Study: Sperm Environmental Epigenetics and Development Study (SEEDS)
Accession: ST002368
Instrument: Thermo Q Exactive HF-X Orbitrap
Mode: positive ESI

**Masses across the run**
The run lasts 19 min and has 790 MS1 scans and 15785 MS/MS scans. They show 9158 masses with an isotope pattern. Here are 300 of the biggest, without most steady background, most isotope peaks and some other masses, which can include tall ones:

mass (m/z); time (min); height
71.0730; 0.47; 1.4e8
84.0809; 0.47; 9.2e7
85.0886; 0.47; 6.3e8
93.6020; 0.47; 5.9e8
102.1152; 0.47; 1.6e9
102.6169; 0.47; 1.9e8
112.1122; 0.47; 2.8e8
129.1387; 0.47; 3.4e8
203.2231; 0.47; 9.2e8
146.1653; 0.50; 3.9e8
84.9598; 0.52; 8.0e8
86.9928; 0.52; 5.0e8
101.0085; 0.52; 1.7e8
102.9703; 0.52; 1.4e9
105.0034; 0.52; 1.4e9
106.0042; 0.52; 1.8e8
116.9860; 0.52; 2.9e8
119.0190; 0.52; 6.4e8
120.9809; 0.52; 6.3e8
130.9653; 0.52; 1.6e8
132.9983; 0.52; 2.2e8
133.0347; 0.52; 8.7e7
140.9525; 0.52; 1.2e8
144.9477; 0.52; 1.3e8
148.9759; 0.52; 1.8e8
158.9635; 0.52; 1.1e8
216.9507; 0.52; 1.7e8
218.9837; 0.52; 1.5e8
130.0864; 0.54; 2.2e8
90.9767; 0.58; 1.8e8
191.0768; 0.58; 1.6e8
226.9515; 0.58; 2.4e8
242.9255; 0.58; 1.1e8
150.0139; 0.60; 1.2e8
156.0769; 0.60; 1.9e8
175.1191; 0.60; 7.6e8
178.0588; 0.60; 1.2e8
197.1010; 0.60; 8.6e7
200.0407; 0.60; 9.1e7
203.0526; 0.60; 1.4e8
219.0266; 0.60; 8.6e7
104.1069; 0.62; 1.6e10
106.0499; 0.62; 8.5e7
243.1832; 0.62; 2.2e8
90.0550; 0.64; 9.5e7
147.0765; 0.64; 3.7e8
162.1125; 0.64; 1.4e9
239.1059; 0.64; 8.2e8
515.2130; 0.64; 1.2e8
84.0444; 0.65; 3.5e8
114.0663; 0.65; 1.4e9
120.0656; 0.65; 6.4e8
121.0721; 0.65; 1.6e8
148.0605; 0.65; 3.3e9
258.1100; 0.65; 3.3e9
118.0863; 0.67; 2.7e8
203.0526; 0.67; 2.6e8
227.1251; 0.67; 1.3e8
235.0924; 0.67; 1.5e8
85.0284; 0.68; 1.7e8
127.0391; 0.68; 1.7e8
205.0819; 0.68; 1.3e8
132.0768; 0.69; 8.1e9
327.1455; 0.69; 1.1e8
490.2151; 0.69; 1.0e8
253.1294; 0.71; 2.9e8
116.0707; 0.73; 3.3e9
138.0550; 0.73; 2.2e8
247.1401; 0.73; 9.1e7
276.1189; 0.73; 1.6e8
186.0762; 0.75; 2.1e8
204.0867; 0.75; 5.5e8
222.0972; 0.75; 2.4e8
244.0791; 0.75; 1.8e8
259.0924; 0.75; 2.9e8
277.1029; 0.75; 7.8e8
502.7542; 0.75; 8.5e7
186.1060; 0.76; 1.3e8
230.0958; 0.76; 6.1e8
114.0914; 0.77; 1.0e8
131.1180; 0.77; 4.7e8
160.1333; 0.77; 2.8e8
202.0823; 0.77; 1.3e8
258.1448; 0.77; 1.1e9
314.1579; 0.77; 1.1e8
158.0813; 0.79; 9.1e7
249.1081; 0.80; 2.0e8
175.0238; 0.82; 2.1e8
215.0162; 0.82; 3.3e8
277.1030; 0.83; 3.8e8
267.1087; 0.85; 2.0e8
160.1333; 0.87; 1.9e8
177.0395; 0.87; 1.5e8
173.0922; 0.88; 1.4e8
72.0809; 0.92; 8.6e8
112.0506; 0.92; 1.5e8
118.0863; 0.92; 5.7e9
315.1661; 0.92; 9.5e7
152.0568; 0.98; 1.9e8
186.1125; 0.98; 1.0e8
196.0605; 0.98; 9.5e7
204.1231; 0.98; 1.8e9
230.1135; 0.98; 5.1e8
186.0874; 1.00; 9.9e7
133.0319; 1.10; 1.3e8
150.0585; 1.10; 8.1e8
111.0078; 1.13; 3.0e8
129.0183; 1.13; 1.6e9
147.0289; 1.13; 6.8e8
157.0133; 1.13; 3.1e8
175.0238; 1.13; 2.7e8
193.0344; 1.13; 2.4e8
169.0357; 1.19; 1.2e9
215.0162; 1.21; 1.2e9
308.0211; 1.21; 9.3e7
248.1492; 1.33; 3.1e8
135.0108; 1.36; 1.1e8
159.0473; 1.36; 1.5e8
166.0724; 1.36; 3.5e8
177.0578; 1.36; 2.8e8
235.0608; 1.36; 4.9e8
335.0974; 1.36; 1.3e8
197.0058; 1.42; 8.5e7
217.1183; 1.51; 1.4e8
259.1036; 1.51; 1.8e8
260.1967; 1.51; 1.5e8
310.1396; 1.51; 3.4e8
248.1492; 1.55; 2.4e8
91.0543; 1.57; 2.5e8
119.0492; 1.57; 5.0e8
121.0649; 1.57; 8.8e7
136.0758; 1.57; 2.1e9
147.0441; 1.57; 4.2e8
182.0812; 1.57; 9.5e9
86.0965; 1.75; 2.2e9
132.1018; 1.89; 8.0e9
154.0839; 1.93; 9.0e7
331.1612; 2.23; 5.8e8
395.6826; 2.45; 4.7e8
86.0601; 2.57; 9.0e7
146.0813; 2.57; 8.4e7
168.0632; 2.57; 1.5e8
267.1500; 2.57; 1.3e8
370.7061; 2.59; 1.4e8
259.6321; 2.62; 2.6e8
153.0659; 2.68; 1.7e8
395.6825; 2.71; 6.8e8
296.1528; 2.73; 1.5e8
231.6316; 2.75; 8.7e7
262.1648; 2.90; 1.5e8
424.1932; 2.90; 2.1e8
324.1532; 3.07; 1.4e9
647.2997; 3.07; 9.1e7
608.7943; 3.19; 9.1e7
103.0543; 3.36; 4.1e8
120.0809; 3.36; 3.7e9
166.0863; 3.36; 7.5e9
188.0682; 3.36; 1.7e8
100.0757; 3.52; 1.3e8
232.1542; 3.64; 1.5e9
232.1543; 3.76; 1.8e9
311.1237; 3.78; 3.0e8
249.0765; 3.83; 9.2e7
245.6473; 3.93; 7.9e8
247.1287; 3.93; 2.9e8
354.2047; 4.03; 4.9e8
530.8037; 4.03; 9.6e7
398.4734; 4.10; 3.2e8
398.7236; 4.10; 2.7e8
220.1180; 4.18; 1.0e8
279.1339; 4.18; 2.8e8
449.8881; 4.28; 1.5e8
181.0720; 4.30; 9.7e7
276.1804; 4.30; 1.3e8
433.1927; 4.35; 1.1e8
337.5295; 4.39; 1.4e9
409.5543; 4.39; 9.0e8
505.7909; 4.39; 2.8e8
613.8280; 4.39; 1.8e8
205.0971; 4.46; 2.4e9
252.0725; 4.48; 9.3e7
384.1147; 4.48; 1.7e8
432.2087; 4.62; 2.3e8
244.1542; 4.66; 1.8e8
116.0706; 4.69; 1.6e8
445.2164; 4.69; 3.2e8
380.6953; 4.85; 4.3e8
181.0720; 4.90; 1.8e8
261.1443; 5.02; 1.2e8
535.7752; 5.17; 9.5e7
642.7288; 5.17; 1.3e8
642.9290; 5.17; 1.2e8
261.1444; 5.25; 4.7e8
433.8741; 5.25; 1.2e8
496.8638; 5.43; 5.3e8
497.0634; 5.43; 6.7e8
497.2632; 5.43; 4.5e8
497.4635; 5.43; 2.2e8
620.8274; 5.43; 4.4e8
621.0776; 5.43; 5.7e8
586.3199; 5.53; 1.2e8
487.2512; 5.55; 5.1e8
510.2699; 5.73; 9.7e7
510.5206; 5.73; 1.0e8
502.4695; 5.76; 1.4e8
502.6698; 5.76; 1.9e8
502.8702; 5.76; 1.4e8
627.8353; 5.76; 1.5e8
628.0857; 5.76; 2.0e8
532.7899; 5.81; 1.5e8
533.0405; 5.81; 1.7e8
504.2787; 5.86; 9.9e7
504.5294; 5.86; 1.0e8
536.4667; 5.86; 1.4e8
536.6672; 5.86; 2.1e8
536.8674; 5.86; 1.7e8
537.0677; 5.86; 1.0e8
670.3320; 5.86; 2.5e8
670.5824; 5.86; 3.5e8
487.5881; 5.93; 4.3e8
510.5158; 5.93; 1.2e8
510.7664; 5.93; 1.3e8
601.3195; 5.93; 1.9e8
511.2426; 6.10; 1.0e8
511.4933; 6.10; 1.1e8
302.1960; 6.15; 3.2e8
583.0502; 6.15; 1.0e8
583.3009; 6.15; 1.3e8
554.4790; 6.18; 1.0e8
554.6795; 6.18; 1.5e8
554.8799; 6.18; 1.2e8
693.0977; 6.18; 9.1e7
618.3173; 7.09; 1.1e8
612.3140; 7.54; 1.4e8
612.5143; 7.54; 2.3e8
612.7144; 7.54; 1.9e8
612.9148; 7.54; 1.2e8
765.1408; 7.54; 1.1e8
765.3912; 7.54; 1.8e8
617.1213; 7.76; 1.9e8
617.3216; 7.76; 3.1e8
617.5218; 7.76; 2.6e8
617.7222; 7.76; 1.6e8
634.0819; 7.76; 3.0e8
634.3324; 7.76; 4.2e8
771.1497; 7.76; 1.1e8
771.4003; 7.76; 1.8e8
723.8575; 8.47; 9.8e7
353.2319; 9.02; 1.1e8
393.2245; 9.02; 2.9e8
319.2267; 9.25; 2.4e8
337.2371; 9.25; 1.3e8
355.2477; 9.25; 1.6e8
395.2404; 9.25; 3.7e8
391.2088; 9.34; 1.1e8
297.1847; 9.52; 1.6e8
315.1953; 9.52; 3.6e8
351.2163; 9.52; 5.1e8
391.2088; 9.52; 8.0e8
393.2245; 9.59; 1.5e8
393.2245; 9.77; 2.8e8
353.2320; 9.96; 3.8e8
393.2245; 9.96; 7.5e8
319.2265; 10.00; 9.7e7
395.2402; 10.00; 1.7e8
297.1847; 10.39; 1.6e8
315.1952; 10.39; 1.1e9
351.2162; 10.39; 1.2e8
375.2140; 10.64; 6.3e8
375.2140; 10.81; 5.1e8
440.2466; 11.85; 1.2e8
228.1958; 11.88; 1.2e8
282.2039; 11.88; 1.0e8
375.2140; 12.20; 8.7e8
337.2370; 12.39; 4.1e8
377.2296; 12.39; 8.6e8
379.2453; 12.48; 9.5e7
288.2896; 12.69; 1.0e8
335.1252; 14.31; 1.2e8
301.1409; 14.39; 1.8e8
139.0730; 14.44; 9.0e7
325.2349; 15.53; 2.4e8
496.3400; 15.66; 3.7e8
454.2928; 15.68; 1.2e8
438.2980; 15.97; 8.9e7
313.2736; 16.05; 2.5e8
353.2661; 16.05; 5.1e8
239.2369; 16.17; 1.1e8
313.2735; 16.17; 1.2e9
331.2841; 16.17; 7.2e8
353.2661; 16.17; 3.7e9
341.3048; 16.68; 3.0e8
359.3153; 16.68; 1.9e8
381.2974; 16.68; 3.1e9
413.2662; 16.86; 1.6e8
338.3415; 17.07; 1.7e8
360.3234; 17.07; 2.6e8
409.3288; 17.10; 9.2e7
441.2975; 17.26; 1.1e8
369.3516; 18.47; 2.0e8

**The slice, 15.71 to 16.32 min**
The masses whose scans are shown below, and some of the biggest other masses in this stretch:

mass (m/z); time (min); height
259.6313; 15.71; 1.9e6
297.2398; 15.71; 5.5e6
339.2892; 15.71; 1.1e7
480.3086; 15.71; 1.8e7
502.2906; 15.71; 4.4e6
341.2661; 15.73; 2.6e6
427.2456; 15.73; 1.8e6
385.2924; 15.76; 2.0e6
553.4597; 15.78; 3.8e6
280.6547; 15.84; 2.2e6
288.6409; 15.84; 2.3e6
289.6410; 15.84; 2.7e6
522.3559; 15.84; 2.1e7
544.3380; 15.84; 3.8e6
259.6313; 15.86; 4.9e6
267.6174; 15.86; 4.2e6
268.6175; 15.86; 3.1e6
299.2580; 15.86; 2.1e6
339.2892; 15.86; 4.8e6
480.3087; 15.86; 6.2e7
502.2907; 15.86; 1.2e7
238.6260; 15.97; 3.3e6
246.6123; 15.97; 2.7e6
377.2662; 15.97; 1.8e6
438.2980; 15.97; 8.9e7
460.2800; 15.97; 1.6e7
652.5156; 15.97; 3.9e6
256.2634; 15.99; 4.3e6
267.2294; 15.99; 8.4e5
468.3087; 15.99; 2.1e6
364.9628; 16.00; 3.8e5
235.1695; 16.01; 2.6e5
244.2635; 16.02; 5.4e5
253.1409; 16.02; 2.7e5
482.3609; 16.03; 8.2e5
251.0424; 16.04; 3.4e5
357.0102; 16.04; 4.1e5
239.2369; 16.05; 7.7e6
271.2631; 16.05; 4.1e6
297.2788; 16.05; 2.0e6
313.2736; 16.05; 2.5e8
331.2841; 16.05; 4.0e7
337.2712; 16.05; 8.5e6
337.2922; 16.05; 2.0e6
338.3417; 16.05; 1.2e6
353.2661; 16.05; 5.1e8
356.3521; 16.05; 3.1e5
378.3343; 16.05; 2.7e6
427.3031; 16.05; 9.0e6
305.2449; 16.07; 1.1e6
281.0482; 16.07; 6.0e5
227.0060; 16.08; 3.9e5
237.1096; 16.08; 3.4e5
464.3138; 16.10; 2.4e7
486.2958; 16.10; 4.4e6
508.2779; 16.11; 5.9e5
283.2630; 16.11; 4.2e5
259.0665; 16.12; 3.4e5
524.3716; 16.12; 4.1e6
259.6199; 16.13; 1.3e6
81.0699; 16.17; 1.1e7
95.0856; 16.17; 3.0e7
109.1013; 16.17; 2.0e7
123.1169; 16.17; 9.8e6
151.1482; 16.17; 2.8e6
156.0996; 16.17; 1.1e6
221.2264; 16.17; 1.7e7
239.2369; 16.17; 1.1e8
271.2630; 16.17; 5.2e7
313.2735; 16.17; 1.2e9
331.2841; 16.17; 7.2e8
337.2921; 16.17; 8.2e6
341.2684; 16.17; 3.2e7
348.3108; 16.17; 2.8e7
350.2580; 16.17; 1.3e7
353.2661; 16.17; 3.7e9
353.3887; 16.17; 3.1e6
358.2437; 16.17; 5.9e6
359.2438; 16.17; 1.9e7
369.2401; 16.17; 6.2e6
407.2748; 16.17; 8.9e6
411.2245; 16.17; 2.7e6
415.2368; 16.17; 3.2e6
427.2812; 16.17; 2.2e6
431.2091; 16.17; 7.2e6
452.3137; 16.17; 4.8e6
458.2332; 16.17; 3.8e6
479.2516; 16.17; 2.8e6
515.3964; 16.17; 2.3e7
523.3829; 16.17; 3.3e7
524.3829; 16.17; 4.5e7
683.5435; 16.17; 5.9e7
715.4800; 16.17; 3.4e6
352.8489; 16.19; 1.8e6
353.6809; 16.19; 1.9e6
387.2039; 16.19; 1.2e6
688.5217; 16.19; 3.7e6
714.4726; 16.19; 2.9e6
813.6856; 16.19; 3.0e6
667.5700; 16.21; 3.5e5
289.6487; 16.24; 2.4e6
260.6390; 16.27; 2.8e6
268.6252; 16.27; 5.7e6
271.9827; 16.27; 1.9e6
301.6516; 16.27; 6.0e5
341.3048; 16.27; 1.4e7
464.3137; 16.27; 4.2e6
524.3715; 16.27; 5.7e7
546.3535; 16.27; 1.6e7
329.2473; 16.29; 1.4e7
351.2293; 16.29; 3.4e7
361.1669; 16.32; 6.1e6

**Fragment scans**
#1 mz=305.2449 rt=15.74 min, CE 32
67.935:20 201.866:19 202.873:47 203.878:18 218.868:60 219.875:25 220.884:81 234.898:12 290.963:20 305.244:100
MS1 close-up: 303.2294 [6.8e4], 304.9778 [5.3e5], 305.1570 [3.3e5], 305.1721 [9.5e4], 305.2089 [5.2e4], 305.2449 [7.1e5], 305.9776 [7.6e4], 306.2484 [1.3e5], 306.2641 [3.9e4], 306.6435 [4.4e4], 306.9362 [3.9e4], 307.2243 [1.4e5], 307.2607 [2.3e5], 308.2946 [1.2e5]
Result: Composition C18H34NaO2+; not identified further. Another ion of the same compound would help confirm this. Much of the strong signal is not assigned to this ion. The spectrum may be mixed.

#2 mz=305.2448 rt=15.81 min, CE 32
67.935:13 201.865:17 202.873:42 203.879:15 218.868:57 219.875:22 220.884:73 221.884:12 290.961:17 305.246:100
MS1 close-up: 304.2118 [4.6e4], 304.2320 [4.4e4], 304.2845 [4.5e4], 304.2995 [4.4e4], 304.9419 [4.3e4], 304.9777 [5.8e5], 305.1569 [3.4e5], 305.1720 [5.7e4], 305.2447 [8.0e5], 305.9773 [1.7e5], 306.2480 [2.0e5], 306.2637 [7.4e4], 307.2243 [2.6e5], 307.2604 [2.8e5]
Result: Composition C18H34NaO2+; not identified further. Another ion of the same compound would help confirm this. Much of the strong signal is not assigned to this ion. The spectrum may be mixed.

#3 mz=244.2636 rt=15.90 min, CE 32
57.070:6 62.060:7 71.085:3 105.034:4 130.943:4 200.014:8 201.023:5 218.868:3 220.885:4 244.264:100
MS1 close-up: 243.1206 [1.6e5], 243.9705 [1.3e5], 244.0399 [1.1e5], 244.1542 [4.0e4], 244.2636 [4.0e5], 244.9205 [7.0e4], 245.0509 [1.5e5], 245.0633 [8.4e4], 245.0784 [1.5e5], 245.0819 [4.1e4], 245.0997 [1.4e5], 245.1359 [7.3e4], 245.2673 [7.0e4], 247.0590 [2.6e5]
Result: C15H34NO+; most likely C15H33NO as [M+H]+. No structure assigned.

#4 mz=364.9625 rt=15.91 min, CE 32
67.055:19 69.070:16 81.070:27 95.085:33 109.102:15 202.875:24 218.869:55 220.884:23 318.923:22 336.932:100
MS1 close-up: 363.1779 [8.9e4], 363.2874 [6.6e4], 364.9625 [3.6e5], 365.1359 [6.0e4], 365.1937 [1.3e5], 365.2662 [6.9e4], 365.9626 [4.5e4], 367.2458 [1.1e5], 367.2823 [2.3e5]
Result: Likely inorganic or metal-containing ion. A better scan would help confirm this.

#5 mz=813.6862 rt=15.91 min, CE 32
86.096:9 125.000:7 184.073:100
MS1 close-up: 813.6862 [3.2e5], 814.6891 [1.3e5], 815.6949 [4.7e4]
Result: [M+H]+ of SM 42:2;O2, C47H93N2O6P.
Peak assignments: 184.073 C5H15NO4P+; 125.000 C2H6O4P+; 86.096 C5H12N+

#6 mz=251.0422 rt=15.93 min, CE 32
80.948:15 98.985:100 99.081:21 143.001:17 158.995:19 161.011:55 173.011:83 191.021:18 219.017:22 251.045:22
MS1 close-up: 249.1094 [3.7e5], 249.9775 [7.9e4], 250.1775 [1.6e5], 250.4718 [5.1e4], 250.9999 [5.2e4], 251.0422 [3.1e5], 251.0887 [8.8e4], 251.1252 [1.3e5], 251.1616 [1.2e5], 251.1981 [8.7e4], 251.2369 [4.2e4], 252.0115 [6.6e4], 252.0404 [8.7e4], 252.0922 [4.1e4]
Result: Likely metal adduct ion. The spectrum may be mixed.

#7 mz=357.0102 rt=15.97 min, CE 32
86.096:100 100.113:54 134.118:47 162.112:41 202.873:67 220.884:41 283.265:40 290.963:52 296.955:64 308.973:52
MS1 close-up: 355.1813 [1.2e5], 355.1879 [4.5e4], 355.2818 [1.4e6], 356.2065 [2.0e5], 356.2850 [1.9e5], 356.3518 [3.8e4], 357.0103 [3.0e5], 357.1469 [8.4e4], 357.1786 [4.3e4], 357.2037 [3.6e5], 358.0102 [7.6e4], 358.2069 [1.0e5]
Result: Likely inorganic or metal-containing ion. The spectrum may be mixed.

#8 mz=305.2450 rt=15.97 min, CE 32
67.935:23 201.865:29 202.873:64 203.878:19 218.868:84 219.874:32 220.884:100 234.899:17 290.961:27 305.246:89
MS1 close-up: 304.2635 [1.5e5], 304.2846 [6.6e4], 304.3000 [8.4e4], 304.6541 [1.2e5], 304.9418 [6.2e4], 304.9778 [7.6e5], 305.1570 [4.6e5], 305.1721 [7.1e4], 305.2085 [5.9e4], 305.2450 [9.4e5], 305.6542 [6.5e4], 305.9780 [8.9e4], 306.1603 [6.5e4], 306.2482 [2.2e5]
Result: Composition C18H34NaO2+; not identified further. Another ion of the same compound would help confirm this. Much of the strong signal is not assigned to this ion. The spectrum may be mixed.

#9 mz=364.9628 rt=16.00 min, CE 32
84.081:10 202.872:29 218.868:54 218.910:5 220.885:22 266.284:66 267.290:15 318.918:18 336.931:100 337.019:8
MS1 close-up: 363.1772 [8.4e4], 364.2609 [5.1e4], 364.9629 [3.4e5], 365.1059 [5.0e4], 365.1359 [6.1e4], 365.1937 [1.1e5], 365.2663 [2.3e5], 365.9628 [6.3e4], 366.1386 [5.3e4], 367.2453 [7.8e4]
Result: Likely inorganic or metal-containing ion. The spectrum may be mixed.

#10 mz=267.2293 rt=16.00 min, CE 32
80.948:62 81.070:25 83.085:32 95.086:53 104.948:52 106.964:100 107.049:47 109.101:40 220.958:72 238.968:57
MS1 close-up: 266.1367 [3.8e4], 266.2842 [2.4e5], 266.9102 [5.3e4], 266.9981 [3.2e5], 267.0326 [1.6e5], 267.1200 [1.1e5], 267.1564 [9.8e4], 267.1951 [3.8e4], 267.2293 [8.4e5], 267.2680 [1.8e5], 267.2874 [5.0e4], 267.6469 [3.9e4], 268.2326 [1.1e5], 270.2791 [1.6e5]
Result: No confident formula. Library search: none. The spectrum may be mixed.

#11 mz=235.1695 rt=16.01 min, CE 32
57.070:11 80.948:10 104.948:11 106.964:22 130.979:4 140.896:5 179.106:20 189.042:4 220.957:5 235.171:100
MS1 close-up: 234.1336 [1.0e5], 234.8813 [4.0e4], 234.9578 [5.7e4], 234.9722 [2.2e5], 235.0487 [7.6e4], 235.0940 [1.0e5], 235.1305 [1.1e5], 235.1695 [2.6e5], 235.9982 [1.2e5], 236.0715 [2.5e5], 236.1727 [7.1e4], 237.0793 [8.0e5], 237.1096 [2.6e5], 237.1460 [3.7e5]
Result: Mass differences fit C4H8 to 179.106. By mass alone: 57.070 C4H9+. No confident formula. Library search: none. The spectrum may be mixed.

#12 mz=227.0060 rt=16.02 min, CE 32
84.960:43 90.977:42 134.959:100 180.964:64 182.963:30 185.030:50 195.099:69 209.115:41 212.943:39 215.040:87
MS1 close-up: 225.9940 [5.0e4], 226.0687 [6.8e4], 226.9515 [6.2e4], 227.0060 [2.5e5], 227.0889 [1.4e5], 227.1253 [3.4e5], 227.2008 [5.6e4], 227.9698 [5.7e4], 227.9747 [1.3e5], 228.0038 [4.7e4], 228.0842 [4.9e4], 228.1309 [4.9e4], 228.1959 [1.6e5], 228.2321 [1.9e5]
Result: Mass differences fit C2H6O to 180.964. No confident formula. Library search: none. The spectrum may be mixed.

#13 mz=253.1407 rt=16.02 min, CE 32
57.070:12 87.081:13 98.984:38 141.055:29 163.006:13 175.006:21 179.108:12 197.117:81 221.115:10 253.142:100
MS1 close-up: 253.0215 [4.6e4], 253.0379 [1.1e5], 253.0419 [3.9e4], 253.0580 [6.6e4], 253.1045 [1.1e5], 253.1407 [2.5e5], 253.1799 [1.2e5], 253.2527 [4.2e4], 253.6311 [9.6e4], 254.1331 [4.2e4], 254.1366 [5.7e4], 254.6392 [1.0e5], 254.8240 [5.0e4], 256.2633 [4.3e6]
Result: Best ion formula, uncertain: C12H22NaO4+. The spectrum may be mixed.
Peak assignments: 253.142 C12H22NaO4+ precursor; 221.115 C11H18NaO3+ (loss of CH4O); 197.117 C11H17O3+; 141.055 C7H9O3+; 87.081 C5H11O+; 57.070 C4H9+
Ranked candidates for C12H22O4 [M+Na]+: Dodecanedioic acid, O=C(O)CCCCCCCCCCC(=O)O: 0.40; not listed: 0.60

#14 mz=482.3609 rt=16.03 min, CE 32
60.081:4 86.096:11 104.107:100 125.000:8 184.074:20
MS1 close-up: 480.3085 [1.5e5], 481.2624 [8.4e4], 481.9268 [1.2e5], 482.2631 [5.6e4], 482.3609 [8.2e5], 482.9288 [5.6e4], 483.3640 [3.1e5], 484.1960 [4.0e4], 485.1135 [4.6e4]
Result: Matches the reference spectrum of LPC O-16:0: C24H52NO6P, ion [M+H]+.
Peak assignments: 184.074 C5H15NO4P+; 125.000 C2H6O4P+; 104.107 C5H14NO+; 86.096 C5H12N+; 60.081 C3H10N+

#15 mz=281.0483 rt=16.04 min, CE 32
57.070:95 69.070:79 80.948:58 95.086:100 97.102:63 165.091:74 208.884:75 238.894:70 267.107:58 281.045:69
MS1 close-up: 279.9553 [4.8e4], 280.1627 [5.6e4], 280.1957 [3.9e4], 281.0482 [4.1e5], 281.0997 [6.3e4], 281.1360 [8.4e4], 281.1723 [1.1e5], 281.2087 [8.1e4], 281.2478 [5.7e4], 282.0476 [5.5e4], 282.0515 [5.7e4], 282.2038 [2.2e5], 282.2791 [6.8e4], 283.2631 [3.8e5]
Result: Likely inorganic or metal-containing ion. A better scan would help confirm this.

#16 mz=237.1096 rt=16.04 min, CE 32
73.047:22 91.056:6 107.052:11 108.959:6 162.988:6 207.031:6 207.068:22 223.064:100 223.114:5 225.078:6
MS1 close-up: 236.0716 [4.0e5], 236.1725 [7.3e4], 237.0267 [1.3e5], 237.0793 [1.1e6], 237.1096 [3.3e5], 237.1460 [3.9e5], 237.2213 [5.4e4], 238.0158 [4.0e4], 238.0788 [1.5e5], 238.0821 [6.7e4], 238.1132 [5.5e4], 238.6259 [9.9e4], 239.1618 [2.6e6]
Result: Likely siloxane background ion. The spectrum may be mixed.

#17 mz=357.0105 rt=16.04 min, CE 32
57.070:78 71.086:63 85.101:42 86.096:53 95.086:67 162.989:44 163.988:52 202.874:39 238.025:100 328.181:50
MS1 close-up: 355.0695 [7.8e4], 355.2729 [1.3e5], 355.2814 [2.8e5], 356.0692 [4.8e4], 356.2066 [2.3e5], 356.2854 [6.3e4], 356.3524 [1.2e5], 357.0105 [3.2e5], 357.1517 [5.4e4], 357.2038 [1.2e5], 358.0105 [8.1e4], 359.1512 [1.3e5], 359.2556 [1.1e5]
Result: Likely inorganic or metal-containing ion. A better scan would help confirm this. The spectrum may be mixed.

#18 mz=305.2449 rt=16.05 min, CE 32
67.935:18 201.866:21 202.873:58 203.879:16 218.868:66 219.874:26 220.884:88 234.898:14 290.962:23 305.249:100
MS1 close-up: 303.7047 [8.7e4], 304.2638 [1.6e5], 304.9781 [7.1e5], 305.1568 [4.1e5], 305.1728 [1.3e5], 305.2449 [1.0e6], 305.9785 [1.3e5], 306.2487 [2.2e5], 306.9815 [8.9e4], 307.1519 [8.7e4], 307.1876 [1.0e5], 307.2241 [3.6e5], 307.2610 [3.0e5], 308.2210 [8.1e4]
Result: Composition C18H34NaO2+; not identified further. Another ion of the same compound would help confirm this. The spectrum may be mixed.

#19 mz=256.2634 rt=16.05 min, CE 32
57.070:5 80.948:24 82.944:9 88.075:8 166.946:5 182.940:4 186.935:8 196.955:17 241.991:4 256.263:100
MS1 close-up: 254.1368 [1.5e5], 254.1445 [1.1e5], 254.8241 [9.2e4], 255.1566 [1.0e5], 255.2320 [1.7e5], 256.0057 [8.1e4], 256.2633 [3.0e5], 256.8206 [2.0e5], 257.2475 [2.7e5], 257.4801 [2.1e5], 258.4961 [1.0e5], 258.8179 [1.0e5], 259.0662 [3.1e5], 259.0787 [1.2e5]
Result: Composition C16H34NO+; not identified further. A better scan would help confirm this.

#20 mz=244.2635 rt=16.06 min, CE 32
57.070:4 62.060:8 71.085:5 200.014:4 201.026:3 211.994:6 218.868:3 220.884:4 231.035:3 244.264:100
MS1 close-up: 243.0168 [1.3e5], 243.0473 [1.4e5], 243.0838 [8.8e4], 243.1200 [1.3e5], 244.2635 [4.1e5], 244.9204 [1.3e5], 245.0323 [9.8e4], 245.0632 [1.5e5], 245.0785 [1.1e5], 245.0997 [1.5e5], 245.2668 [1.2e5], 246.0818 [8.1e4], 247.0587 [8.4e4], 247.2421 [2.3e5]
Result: C15H34NO+; most likely C15H33NO as [M+H]+. No structure assigned.

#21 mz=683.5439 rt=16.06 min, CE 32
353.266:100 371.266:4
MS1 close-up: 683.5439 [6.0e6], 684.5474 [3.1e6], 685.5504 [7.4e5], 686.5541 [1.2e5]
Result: Best ion formula, uncertain: C38H76NaO8+. A better scan would help confirm this.
Peak assignments: 353.266 C19H38NaO4+

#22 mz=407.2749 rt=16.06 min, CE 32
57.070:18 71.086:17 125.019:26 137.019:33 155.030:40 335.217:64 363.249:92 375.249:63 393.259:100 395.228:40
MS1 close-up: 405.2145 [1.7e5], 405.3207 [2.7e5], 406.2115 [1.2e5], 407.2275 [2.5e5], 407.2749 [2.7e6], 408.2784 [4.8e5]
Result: Mass differences fit CH4O to 375.249. By mass alone: 71.086 C5H11+, 57.070 C4H9+. Formula candidates: C19H39N2O7+ 0.34. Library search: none.

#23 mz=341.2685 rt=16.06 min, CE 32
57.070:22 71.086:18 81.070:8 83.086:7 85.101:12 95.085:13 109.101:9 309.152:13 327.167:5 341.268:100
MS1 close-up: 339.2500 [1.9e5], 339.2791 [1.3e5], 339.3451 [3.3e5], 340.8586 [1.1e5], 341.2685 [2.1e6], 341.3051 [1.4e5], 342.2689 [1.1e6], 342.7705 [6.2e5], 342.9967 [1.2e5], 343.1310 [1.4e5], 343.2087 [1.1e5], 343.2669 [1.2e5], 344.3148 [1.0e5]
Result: By mass alone: 109.101 C8H13+, 95.085 C7H11+, 85.101 C6H13+, 83.086 C6H11+, 81.070 C6H9+, 71.086 C5H11+, 57.070 C4H9+. No confident formula. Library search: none.

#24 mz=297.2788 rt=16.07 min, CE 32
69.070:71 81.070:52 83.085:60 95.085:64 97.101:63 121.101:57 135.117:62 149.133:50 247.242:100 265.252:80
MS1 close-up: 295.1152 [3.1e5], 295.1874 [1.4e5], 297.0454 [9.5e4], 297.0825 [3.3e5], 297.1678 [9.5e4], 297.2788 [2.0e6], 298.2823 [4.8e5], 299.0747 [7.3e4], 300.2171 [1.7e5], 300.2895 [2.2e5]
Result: A weak lead: FA 18:1 methyl ester, C19H36O2, [M+H]+.
Peak assignments: 265.252 C18H33O+ (loss of CH4O); 247.242 C18H31+; 149.133 C11H17+; 135.117 C10H15+; 121.101 C9H13+; 97.101 C7H13+; 95.085 C7H11+; 83.085 C6H11+; 81.070 C6H9+; 69.070 C5H9+

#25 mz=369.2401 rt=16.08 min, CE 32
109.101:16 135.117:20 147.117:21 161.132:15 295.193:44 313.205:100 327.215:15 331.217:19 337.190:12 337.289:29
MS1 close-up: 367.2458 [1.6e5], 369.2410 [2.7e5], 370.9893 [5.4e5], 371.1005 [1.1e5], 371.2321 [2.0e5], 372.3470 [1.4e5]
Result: Best ion formula, uncertain: C22H34NaO3+. A better scan would help confirm this.

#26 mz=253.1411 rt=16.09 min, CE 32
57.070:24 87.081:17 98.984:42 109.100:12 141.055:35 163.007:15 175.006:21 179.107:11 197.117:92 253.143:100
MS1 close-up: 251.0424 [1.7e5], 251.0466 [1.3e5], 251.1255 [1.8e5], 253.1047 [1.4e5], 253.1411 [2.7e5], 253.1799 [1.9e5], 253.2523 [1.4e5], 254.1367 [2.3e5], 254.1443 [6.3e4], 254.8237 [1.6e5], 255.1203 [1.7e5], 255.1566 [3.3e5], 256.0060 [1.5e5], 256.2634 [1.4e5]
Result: By mass alone: 87.081 C5H11O+, 57.070 C4H9+. No confident formula. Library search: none. The spectrum may be mixed.

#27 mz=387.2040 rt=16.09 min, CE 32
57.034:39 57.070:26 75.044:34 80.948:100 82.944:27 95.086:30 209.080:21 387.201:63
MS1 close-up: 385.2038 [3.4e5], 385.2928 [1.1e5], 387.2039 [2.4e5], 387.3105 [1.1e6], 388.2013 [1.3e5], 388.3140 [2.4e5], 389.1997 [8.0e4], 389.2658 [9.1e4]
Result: By mass alone: 95.086 C7H11+, 75.044 C3H7O2+, 57.070 C4H9+, 57.034 C3H5O+. No confident formula. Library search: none. The spectrum may be mixed.

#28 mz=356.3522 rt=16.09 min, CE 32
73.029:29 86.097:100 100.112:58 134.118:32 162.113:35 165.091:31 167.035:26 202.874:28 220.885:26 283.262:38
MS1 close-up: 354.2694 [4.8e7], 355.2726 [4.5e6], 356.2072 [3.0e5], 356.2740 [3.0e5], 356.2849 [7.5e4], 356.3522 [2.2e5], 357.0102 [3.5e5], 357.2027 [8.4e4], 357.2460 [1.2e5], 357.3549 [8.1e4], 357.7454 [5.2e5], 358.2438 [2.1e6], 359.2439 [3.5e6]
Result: Best ion formula, uncertain: C22H46NO2+. The spectrum may be mixed.

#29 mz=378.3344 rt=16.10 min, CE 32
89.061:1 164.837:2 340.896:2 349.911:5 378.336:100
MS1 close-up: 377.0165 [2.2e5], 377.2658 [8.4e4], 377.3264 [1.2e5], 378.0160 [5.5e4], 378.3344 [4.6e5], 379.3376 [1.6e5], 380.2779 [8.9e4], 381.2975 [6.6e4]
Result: Best ion formula, uncertain: C22H45NNaO2+. Another ion of the same compound would help confirm this.

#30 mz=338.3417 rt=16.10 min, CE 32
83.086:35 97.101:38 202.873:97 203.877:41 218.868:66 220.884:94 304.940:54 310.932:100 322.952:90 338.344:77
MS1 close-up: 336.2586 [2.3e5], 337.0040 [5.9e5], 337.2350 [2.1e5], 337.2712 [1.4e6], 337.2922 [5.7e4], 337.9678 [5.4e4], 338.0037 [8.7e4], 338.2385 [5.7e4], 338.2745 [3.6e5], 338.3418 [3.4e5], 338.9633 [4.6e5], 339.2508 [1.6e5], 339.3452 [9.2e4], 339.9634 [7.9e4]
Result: Best ion formula, uncertain: C22H44NO+. Much of the strong signal is not assigned to this ion. The spectrum may be mixed.

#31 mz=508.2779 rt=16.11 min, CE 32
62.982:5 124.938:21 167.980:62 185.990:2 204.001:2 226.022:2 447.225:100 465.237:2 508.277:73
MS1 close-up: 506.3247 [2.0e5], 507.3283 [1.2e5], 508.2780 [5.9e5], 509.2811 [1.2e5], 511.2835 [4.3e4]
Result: Formula candidates: C27H39N3NaO5+ 0.32. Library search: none.

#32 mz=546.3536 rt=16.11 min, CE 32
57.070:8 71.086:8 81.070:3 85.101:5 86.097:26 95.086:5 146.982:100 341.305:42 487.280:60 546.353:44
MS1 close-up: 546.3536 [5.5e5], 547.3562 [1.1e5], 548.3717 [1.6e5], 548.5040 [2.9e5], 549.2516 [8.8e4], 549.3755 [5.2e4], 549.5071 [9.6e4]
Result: C26H54NNaO7P+; most likely C26H54NO7P as [M+Na]+. No structure assigned.
Peak assignments: 546.353 C26H54NNaO7P+ precursor; 487.280 C23H45NaO7P+ (loss of C3H9N); 341.305 C21H41O3+; 146.982 C2H5NaO4P+; 95.086 C7H11+; 86.097 C5H12N+; 85.101 C6H13+; 71.086 C5H11+; 57.070 C4H9+

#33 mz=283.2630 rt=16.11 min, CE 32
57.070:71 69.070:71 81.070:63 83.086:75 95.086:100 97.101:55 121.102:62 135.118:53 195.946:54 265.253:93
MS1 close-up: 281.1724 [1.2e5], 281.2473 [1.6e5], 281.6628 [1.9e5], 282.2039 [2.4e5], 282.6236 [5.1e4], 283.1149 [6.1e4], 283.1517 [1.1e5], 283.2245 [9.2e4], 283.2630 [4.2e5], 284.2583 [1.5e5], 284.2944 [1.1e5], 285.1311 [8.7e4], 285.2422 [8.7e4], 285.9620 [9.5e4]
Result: Mass differences fit H2O to 265.253. By mass alone: 97.101 C7H13+, 95.086 C7H11+, 83.086 C6H11+, 81.070 C6H9+, 69.070 C5H9+, 57.070 C4H9+. No confident formula. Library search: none.

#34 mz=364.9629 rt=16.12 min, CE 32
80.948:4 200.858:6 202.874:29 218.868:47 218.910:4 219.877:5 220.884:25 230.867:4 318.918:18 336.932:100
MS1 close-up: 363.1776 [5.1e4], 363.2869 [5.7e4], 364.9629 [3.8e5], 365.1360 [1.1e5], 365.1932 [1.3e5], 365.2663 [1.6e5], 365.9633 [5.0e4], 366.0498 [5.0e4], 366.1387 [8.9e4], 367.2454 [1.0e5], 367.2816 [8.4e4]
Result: Likely inorganic or metal-containing ion. The spectrum may be mixed.

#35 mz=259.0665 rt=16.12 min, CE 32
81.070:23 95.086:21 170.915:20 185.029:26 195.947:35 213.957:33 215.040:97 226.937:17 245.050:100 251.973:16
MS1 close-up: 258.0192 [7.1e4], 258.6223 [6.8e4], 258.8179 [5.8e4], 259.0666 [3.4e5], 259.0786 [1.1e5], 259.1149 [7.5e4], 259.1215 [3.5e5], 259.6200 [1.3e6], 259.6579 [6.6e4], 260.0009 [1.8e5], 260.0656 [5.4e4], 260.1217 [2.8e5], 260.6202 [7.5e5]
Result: No confident formula. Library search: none. The spectrum may be mixed.

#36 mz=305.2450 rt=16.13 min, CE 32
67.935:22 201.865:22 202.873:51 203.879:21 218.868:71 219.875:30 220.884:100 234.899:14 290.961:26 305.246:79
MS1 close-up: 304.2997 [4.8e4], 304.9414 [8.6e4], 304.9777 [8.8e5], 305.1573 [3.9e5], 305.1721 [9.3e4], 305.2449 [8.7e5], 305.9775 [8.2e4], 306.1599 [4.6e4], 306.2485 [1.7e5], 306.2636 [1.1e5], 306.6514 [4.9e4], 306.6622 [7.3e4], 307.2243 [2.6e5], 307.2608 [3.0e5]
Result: Composition C18H34NaO2+; not identified further. Another ion of the same compound would help confirm this. Much of the strong signal is not assigned to this ion. The spectrum may be mixed.

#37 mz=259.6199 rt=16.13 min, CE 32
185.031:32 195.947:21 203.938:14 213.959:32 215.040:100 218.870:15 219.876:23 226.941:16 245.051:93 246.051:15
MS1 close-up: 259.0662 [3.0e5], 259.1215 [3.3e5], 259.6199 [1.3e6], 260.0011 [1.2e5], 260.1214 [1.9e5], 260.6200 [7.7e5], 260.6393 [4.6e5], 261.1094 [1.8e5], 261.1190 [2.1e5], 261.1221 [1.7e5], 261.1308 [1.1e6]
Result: No confident formula. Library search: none. The spectrum may be mixed.

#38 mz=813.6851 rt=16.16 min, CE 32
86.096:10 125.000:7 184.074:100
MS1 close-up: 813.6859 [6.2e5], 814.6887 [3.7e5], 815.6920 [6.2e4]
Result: sphingomyelin; SM 42:2;O2; C47H93N2O6P; [M+H]+. Sum composition; the individual chains are not resolved.
Peak assignments: 184.074 C5H15NO4P+; 125.000 C2H6O4P+; 86.096 C5H12N+

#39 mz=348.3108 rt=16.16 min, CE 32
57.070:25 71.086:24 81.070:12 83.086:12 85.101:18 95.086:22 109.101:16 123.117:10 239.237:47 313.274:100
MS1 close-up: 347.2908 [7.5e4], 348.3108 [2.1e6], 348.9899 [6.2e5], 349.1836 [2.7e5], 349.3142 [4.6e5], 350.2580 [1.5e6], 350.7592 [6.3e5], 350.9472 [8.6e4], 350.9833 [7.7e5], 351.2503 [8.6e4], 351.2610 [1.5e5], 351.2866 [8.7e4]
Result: [M+NH4]+ of C19H38O4. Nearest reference: MG 16:0; the fit is partial. The spectrum gives chain length, not branching or attachment site.
Peak assignments: 313.274 C19H37O3+ (loss of H2O + NH3); 239.237 C16H31O+; 123.117 C9H15+; 109.101 C8H13+; 95.086 C7H11+; 85.101 C6H13+; 83.086 C6H11+; 81.070 C6H9+; 71.086 C5H11+

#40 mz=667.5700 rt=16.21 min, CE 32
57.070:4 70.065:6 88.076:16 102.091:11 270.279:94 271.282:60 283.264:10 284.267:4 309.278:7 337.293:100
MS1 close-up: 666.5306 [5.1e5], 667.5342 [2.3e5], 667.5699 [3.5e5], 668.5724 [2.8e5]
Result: By mass alone: 102.091 C5H12NO+, 88.076 C4H10NO+, 70.065 C4H8N+. No confident formula. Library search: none.

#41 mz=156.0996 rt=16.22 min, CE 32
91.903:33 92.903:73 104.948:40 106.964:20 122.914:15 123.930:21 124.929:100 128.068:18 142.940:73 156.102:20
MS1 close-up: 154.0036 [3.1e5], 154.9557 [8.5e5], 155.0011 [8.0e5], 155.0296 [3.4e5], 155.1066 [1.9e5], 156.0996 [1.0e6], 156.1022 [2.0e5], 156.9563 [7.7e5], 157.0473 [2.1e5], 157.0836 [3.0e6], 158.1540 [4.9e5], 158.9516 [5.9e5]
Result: Mass differences fit C2H4 to 128.068. No confident formula. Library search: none.

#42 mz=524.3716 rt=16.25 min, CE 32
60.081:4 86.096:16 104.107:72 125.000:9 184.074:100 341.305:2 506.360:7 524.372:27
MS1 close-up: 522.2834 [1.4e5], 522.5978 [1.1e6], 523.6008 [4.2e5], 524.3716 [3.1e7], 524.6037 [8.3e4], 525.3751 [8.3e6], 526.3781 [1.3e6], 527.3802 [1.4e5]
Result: Appears at about the same time as scan 32, and the two masses fit one molecule, C26H54NO7P, as [M+Na]+ there and [M+H]+ here. Lipid: LPC 18:0 (C26H54NO7P, [M+H]+).
Peak assignments: 524.372 C26H55NO7P+ precursor; 506.360 C26H53NO6P+ (loss of H2O); 184.074 C5H15NO4P+; 125.000 C2H6O4P+; 104.107 C5H14NO+; 86.096 C5H12N+; 60.081 C3H10N+

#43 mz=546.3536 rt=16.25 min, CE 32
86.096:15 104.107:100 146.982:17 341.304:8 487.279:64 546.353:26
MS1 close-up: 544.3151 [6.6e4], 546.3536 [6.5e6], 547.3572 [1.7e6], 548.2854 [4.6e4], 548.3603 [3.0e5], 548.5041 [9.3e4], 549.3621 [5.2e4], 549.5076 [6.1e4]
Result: Appears at about the same time as scan 42, and the two masses fit one molecule, C26H54NO7P, as [M+H]+ there and [M+Na]+ here. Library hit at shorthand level: LPC 18:0 | C26H54NO7P | [M+Na]+.
Peak assignments: 546.353 C26H54NNaO7P+ precursor; 487.279 C23H45NaO7P+ (loss of C3H9N); 341.304 C21H41O3+; 146.982 C2H5NaO4P+; 104.107 C5H14NO+; 86.096 C5H12N+

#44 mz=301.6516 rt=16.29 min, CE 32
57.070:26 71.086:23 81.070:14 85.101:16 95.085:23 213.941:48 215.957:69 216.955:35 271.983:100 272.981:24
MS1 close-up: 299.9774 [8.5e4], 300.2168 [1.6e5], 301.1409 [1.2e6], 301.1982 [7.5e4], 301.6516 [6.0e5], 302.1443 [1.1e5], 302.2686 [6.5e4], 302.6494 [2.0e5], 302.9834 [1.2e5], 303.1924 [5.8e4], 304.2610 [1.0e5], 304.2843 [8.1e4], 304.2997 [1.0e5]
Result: By mass alone: 95.085 C7H11+, 85.101 C6H13+, 81.070 C6H9+, 71.086 C5H11+, 57.070 C4H9+. No confident formula. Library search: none. The spectrum may be mixed.

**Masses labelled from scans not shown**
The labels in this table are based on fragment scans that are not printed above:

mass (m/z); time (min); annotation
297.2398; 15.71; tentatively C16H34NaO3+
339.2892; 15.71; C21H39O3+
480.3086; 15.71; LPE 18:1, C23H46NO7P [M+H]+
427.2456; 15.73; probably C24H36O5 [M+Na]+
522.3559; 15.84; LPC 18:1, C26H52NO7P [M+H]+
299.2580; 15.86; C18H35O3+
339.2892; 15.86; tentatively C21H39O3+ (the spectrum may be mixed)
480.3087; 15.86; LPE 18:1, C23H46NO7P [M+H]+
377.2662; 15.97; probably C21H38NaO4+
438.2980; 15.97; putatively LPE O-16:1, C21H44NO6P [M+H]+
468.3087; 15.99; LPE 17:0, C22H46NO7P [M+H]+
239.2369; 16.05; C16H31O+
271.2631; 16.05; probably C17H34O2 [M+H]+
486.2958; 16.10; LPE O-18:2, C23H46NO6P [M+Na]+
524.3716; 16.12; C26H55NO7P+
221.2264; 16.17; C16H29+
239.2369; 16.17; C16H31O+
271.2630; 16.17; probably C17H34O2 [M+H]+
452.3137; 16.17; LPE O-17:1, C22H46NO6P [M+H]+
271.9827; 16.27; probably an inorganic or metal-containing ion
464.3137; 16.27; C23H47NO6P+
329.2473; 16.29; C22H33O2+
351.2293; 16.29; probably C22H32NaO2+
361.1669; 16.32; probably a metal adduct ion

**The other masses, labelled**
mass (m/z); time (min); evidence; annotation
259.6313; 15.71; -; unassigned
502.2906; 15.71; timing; probably [M+Na]+ of the molecule that gives 480.3086 (LPE 18:1)
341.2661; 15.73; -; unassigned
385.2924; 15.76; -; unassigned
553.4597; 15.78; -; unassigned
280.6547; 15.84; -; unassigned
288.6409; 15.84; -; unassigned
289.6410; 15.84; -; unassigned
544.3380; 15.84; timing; probably [M+Na]+ of the molecule that gives 522.3559 (LPC 18:1)
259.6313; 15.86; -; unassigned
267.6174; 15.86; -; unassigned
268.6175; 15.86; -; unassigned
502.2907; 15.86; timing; probably [M+Na]+ of the molecule that gives 480.3087 (LPE 18:1)
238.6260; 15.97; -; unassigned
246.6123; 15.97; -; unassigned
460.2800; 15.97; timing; probably [M+Na]+ of the molecule that gives 438.2980 (putatively LPE O-16:1)
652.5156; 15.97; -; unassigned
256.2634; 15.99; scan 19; probably C16H34NO+
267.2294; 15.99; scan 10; unassigned
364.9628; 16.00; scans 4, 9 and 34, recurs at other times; probably an inorganic or metal-containing ion (perhaps background, or a peak's tail)
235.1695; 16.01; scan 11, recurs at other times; unassigned (perhaps background, or a peak's tail)
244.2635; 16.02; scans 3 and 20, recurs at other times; probably C15H33NO [M+H]+ (perhaps background, or a peak's tail)
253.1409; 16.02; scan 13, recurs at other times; tentatively C12H22NaO4+ (the spectrum may be mixed) (perhaps background, or a peak's tail)
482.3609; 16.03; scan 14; putatively LPC O-16:0, C24H52NO6P [M+H]+
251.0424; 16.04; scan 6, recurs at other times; probably a metal adduct ion (perhaps background, or a peak's tail)
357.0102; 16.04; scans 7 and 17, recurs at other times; probably an inorganic or metal-containing ion (perhaps background, or a peak's tail)
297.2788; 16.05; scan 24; tentatively FA 18:1 methyl ester, C19H36O2 [M+H]+
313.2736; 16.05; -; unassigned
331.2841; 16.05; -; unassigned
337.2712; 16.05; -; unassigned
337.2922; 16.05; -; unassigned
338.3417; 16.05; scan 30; tentatively C22H44NO+ (the spectrum may be mixed)
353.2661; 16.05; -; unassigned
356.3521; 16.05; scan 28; tentatively C22H46NO2+ (the spectrum may be mixed)
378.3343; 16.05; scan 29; tentatively C22H45NNaO2+
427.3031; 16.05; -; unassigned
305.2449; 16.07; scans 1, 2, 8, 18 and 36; probably C18H34NaO2+ (the spectrum may be mixed)
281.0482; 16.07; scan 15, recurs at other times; probably an inorganic or metal-containing ion (perhaps background, or a peak's tail)
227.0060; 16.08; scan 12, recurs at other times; unassigned (perhaps background, or a peak's tail)
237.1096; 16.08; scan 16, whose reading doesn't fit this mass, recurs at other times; unassigned (perhaps background, or a peak's tail)
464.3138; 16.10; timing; probably [M+H]+ of the molecule that gives 486.2958 (LPE O-18:2)
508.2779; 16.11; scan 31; unassigned
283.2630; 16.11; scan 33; unassigned
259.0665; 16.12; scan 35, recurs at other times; unassigned (perhaps background, or a peak's tail)
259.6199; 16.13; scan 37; unassigned
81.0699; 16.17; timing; probably an in-source fragment of the molecule that gives 348.3108 (tentatively MG 16:0 or an isomer)
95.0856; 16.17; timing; probably an in-source fragment of the molecule that gives 348.3108 (tentatively MG 16:0 or an isomer)
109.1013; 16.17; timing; probably an in-source fragment of the molecule that gives 348.3108 (tentatively MG 16:0 or an isomer)
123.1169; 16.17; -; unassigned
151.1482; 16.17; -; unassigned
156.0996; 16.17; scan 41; unassigned
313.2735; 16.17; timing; probably [M+H-H2O]+ of the molecule that gives 348.3108 (tentatively MG 16:0 or an isomer)
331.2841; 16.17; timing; probably [M+H]+ of the molecule that gives 348.3108 (tentatively MG 16:0 or an isomer)
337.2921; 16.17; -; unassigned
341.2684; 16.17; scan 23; unassigned
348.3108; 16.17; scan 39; tentatively MG 16:0 or an isomer, C19H38O4 [M+NH4]+
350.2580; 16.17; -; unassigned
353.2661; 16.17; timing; probably [M+Na]+ of the molecule that gives 348.3108 (tentatively MG 16:0 or an isomer)
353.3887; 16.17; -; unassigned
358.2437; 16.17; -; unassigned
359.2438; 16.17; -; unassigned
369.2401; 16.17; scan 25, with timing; tentatively C22H34NaO3+, though it may just be [M+K]+ of the molecule that gives 348.3108 (tentatively MG 16:0 or an isomer)
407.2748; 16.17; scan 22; unassigned
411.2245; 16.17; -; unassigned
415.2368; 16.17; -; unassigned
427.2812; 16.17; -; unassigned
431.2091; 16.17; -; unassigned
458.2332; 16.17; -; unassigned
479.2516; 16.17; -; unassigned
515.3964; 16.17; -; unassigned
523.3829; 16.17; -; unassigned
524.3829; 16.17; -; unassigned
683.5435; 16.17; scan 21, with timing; probably [2M+Na]+ of the molecule that gives 348.3108 (tentatively MG 16:0 or an isomer)
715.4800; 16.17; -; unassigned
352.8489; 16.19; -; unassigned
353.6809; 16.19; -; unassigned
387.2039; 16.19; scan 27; unassigned
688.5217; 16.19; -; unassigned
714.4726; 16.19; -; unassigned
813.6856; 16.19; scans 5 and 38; SM 42:2;O2, C47H93N2O6P [M+H]+
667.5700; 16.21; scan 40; unassigned
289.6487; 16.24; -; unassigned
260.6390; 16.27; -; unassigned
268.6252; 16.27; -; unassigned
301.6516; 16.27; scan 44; unassigned
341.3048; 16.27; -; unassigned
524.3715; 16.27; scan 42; LPC 18:0, C26H54NO7P [M+H]+
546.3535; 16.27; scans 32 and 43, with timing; probably [M+Na]+ of the molecule that gives 524.3715 (LPC 18:0)

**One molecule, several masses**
- At 15.71 min, 2 masses probably come from one molecule, LPE 18:1 (C23H46NO7P): 480.3086 [M+H]+ and 502.2906 [M+Na]+.
- At 15.84 min, 2 masses probably come from one molecule, LPC 18:1 (C26H52NO7P): 522.3559 [M+H]+ and 544.3380 [M+Na]+.
- At 15.86 min, 2 masses probably come from one molecule, LPE 18:1 (C23H46NO7P): 480.3087 [M+H]+ and 502.2907 [M+Na]+.
- At 15.97 min, 2 masses probably come from one molecule, putatively LPE O-16:1 (C21H44NO6P): 438.2980 [M+H]+ and 460.2800 [M+Na]+.
- At 16.10 min, 2 masses probably come from one molecule, LPE O-18:2 (C23H46NO6P): 486.2958 [M+Na]+ and 464.3138 [M+H]+.
- At 16.17 min, 8 masses probably come from one molecule, tentatively MG 16:0 or an isomer (C19H38O4): 348.3108 [M+NH4]+, 331.2841 [M+H]+, 353.2661 [M+Na]+, 313.2735 [M+H-H2O]+, 683.5435 [2M+Na]+, 81.0699 fragment, 95.0856 fragment and 109.1013 fragment.
- At 16.27 min, 2 masses probably come from one molecule, LPC 18:0 (C26H54NO7P): 524.3715 [M+H]+ and 546.3535 [M+Na]+.